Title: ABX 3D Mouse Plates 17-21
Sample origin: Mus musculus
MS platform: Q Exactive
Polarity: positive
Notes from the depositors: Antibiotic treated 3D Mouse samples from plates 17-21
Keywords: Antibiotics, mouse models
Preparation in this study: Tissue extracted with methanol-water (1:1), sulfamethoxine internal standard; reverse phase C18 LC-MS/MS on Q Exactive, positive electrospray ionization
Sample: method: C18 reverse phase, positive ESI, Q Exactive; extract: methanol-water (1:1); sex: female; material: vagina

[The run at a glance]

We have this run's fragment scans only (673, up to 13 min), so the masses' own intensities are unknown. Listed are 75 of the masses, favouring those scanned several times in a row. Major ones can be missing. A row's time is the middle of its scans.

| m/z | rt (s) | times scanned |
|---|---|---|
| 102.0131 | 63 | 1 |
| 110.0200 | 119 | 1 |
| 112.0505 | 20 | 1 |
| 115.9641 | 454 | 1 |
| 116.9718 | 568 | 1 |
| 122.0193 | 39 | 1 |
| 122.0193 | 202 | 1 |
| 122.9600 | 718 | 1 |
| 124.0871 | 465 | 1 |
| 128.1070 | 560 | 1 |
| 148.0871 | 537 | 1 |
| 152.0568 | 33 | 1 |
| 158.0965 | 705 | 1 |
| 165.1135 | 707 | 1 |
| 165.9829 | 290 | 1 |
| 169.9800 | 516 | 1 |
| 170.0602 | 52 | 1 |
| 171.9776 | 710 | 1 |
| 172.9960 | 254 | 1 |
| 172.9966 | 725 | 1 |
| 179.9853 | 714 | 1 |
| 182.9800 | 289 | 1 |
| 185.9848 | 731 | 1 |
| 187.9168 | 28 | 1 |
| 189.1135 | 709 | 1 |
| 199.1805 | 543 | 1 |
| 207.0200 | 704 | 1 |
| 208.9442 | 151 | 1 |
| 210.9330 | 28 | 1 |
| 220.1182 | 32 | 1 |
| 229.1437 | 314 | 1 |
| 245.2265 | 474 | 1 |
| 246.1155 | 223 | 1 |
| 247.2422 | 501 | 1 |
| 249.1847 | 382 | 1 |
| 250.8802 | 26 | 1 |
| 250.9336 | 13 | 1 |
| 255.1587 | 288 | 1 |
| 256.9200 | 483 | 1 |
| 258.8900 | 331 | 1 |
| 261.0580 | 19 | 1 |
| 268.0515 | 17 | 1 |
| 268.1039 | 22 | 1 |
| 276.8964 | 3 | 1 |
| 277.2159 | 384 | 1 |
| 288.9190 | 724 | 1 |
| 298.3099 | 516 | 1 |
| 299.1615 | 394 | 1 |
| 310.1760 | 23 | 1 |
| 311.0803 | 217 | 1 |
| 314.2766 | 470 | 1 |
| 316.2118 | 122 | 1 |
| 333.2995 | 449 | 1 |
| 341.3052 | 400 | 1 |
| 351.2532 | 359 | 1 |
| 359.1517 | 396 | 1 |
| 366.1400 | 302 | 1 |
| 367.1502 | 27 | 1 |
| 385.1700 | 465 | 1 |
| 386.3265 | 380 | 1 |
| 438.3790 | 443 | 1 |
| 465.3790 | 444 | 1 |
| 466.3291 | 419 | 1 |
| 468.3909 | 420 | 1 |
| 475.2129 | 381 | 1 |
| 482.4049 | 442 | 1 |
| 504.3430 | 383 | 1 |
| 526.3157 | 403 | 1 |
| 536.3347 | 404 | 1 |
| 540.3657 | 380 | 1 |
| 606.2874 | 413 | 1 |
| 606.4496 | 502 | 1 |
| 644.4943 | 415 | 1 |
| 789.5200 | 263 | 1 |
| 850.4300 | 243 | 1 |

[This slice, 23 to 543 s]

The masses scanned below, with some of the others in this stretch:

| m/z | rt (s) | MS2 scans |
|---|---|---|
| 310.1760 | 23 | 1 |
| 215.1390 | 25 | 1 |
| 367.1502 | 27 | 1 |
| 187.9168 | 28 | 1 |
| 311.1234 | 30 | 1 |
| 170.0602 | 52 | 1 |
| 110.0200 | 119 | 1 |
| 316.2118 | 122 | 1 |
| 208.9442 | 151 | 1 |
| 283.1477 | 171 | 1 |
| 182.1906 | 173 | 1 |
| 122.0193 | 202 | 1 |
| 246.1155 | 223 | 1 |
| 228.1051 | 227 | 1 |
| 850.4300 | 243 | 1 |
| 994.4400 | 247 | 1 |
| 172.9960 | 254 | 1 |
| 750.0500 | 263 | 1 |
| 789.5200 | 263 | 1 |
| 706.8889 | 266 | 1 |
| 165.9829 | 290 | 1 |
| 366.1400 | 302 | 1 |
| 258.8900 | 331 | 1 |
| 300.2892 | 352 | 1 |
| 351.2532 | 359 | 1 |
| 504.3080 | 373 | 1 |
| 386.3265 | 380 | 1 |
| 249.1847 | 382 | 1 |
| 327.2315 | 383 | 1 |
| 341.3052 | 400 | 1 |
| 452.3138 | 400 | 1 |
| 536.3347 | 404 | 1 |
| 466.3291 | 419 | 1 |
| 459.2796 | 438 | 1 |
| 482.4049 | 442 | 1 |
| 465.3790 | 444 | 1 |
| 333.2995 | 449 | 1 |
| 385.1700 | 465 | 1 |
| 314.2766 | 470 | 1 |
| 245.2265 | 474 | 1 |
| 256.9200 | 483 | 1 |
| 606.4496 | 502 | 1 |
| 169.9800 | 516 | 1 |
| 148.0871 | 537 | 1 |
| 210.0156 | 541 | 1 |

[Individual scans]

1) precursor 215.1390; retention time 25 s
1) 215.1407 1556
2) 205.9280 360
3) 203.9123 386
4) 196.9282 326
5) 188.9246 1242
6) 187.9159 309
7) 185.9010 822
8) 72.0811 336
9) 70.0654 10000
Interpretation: Ion C10H19N2O3+, likely [M+H]+ of C10H18N2O3; structure open. Likely class: Carboxylic acids and derivatives.
Assigned peaks: 70.0654 C4H8N+; 215.1407 C10H19N2O3+ precursor
Ranked candidates for C10H18N2O3 [M+H]+: H-Pro-Val-OH, CC(C)C(NC(=O)C1CCCN1)C(=O)O: 0.13; not listed: 0.87

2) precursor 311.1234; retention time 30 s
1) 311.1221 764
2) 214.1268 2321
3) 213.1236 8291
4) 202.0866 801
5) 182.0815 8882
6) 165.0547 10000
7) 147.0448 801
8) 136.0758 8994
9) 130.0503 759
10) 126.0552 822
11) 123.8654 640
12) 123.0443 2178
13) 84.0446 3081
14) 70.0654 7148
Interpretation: C14H18N2O6, [M+H]+: Glutamyltyrosine or an isomer (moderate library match). C(CC(O)=NC(Cc1ccc(O)cc1)C(=O)O)C(N)C(=O)O. (Carboxylic acids and derivatives).
Assigned peaks: 84.0446 C4H6NO+; 123.0443 C7H7O2+; 130.0503 C5H8NO3+; 136.0758 C8H10NO+; 147.0448 C9H7O2+; 165.0547 C9H9O3+; 182.0815 C9H12NO3+; 202.0866 C12H12NO2+; 311.1221 C14H19N2O6+ precursor

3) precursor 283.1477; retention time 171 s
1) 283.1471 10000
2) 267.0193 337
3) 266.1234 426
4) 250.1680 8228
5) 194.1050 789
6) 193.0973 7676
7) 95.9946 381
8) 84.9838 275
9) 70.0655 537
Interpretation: Ion C14H23N2O2S+; neutral C14H22N2O2S, RDBE 5; structure open.
Assigned peaks: 70.0655 C4H8N+; 193.0973 C10H13N2O2+ loss of C4H10S; 250.1680 C14H22N2O2+•; 283.1471 C14H23N2O2S+ precursor

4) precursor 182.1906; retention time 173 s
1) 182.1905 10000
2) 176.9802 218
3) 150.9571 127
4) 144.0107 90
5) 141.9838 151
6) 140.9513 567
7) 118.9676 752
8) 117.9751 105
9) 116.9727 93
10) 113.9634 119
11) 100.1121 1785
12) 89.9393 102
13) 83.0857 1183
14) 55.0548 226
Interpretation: Ion formula C12H24N+; adduct and structure open. Likely class: Organonitrogen compounds.
Assigned peaks: 55.0548 C4H7+; 83.0857 C6H11+ loss of C6H13N; 100.1121 C6H14N+ loss of C6H10; 182.1905 C12H24N+ precursor

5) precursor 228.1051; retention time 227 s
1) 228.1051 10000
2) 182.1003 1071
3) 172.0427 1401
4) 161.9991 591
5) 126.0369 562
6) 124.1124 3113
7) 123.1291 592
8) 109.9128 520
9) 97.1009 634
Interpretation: Ion formula C11H18NO2S+; adduct and structure open. Likely class: Carboxylic acids and derivatives.
Assigned peaks: 97.1009 C7H13+; 124.1124 C8H14N+; 126.0369 C6H8NS+; 172.0427 C7H10NO2S+ loss of C4H8; 182.1003 C10H16NS+ loss of CH2O2; 228.1051 C11H18NO2S+ precursor

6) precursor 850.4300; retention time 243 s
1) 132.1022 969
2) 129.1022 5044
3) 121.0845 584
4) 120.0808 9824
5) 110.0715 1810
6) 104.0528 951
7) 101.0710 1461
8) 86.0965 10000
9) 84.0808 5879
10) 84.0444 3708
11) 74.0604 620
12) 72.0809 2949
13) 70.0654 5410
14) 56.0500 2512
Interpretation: Small ions: 132.1022 C6H14NO2+, 129.1022 C6H13N2O+, 120.0808 C8H10N+, 110.0715 C5H8N3+, 101.0710 C4H9N2O+, 86.0965 C5H12N+, 84.0808 C5H10N+, 84.0444 C4H6NO+, 74.0604 C3H8NO+, 72.0809 C4H10N+, 70.0654 C4H8N+, 56.0500 C3H6N+. Often a marker: 120.0808 (phenylalanine immonium), 110.0715 (histidine immonium), 86.0965 (leucine or isoleucine immonium); isomers are possible. No confident formula. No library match.

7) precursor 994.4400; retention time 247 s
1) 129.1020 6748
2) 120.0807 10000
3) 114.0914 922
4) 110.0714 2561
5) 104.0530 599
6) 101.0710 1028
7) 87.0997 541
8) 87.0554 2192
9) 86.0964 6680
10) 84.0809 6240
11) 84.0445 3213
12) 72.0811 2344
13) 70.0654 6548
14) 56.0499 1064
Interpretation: Small ions: 129.1020 C6H13N2O+, 120.0807 C8H10N+, 114.0914 C6H12NO+, 110.0714 C5H8N3+, 101.0710 C4H9N2O+, 87.0554 C3H7N2O+, 86.0964 C5H12N+, 84.0809 C5H10N+, 84.0445 C4H6NO+, 72.0811 C4H10N+, 70.0654 C4H8N+, 56.0499 C3H6N+. Often a marker: 120.0807 (phenylalanine immonium), 110.0714 (histidine immonium), 86.0964 (leucine or isoleucine immonium); isomers are possible. No confident formula. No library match.

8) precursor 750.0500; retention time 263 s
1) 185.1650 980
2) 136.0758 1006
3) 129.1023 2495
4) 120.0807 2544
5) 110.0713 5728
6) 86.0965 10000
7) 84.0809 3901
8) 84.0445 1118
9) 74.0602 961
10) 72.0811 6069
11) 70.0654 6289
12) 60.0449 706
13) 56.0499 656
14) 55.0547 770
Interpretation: Small ions: 136.0758 C8H10NO+, 129.1023 C6H13N2O+, 120.0807 C8H10N+, 110.0713 C5H8N3+, 86.0965 C5H12N+, 84.0809 C5H10N+, 84.0445 C4H6NO+, 74.0602 C3H8NO+, 72.0811 C4H10N+, 70.0654 C4H8N+, 60.0449 C2H6NO+, 56.0499 C3H6N+, 55.0547 C4H7+. Often a marker: 120.0807 (phenylalanine immonium), 110.0713 (histidine immonium), 86.0965 (leucine or isoleucine immonium); isomers are possible. No confident formula. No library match.

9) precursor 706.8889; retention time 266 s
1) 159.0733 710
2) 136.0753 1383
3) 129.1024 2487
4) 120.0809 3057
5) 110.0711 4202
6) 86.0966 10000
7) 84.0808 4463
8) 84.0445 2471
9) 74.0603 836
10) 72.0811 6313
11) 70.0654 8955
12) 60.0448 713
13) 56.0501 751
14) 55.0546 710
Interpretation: Small ions: 129.1024 C6H13N2O+, 120.0809 C8H10N+, 110.0711 C5H8N3+, 86.0966 C5H12N+, 84.0808 C5H10N+, 84.0445 C4H6NO+, 74.0603 C3H8NO+, 72.0811 C4H10N+, 70.0654 C4H8N+, 60.0448 C2H6NO+, 56.0501 C3H6N+, 55.0546 C4H7+. Often a marker: 120.0809 (phenylalanine immonium), 110.0711 (histidine immonium), 86.0966 (leucine or isoleucine immonium); isomers are possible. No confident formula. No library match.

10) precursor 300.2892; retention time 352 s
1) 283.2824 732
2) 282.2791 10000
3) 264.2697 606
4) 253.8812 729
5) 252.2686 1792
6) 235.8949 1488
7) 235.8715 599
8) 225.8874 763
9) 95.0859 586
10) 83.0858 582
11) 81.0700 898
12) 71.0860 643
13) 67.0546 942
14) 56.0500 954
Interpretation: Ion C18H38NO2+, likely [M+H]+ of C18H37NO2; structure open.
Assigned peaks: 56.0500 C3H6N+; 67.0546 C5H7+; 71.0860 C5H11+; 81.0700 C6H9+; 83.0858 C6H11+; 95.0859 C7H11+; 252.2686 C17H34N+ loss of CH4O2; 264.2697 C18H34N+ loss of 2 H2O; 282.2791 C18H36NO+ loss of H2O

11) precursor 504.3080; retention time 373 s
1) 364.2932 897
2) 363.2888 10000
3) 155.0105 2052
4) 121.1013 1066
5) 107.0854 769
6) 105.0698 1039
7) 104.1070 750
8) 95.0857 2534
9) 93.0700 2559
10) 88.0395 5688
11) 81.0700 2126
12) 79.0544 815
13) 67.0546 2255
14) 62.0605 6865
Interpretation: Ion formula C25H47NO7P+; adduct and structure open. Likely class: Glycerophospholipids.
Assigned peaks: 62.0605 C2H8NO+; 67.0546 C5H7+; 79.0544 C6H7+; 81.0700 C6H9+; 88.0395 C3H6NO2+; 93.0700 C7H9+; 95.0857 C7H11+; 104.1070 C5H14NO+; 105.0698 C8H9+; 107.0854 C8H11+; 121.1013 C9H13+; 155.0105 C3H8O5P+; 363.2888 C23H39O3+

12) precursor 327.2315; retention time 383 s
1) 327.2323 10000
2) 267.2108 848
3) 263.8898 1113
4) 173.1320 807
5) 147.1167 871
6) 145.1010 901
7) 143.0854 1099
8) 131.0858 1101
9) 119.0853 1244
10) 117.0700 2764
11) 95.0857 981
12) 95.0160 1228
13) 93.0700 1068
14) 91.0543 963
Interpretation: Ion formula C22H31O2+; adduct and structure open.
Assigned peaks: 91.0543 C7H7+; 93.0700 C7H9+; 95.0857 C7H11+; 117.0700 C9H9+; 119.0853 C9H11+; 131.0858 C10H11+; 143.0854 C11H11+; 145.1010 C11H13+; 147.1167 C11H15+; 173.1320 C13H17+; 267.2108 C20H27+ loss of C2H4O2; 327.2323 C22H31O2+ precursor

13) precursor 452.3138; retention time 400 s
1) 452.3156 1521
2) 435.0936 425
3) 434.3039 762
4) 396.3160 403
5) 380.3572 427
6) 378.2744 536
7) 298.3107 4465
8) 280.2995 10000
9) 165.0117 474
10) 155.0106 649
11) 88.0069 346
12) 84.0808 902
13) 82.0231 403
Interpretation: C22H46NO6P, [M+H]+: LPE O-17:1 or an isomer (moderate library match). Class: ether lysophosphatidylethanolamine.
Assigned peaks: 84.0808 C5H10N+; 155.0106 C3H8O5P+; 280.2995 C19H38N+; 298.3107 C19H40NO+; 452.3156 C22H47NO6P+ precursor

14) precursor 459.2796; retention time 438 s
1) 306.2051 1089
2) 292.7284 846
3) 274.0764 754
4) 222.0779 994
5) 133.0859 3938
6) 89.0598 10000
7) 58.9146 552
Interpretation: Likely decaethylene glycol, OCCOCCOCCOCCOCCOCCOCCOCCOCCOCCO (C20H42O11, [M+H]+). Likely class: Organooxygen compounds.
Assigned peaks: 89.0598 C4H9O2+; 133.0859 C6H13O3+
Ranked candidates for C20H42O11 [M+H]+: decaethylene glycol, OCCOCCOCCOCCOCCOCCOCCOCCOCCOCCO: 0.79; not listed: 0.21

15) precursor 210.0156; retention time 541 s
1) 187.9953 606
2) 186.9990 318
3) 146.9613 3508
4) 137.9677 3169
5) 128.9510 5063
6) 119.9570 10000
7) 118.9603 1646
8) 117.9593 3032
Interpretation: Reads as inorganic or metal-containing ion.

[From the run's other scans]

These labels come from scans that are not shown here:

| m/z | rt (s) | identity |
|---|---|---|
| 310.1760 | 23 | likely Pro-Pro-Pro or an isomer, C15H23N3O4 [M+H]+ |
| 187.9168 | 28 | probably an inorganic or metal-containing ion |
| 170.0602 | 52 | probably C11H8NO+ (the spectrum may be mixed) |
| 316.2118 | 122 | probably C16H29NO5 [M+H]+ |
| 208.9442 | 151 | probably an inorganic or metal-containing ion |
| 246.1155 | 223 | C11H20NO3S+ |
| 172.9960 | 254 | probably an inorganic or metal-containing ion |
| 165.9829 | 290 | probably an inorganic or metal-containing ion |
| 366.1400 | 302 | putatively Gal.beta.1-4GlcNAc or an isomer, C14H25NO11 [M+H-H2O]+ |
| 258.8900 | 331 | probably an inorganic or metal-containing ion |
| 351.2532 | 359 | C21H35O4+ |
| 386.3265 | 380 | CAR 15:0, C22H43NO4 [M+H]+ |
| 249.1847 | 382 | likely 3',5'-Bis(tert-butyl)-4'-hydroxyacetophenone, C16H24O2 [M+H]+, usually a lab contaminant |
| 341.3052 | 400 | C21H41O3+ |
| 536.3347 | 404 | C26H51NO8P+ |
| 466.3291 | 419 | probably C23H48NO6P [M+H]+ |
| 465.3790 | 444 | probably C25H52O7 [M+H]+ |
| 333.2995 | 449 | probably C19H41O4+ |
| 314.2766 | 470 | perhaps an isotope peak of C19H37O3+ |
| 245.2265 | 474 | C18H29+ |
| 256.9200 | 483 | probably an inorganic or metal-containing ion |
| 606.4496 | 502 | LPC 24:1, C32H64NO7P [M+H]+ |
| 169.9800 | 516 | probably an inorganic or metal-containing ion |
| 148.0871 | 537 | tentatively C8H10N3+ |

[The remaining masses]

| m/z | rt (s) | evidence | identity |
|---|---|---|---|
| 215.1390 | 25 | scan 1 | probably C10H18N2O3 [M+H]+ |
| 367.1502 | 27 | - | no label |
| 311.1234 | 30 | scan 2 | tentatively Glutamyltyrosine or an isomer, C14H18N2O6 [M+H]+ |
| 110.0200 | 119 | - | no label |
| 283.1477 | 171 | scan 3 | C14H23N2O2S+ |
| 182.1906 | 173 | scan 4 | C12H24N+ |
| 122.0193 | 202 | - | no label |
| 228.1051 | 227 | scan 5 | C11H18NO2S+ |
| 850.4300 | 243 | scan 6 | no label |
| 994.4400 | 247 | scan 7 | no label |
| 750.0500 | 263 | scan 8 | no label |
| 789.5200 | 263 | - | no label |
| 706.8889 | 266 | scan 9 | no label |
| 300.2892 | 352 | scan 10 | probably C18H37NO2 [M+H]+ |
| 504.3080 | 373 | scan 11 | C25H47NO7P+ |
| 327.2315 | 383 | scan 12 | C22H31O2+ |
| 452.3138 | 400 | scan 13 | tentatively LPE O-17:1 or an isomer, C22H46NO6P [M+H]+ |
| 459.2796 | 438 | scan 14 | likely decaethylene glycol, C20H42O11 [M+H]+, usually a lab contaminant |
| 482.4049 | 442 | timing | probably [M+NH4]+ of the molecule that gives 465.3790 (C25H52O7) |
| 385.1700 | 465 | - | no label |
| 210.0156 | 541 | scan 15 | probably an inorganic or metal-containing ion |

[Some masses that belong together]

- At 444 s, 2 masses probably come from one molecule, C25H52O7: 465.3790 [M+H]+ and 482.4049 [M+NH4]+.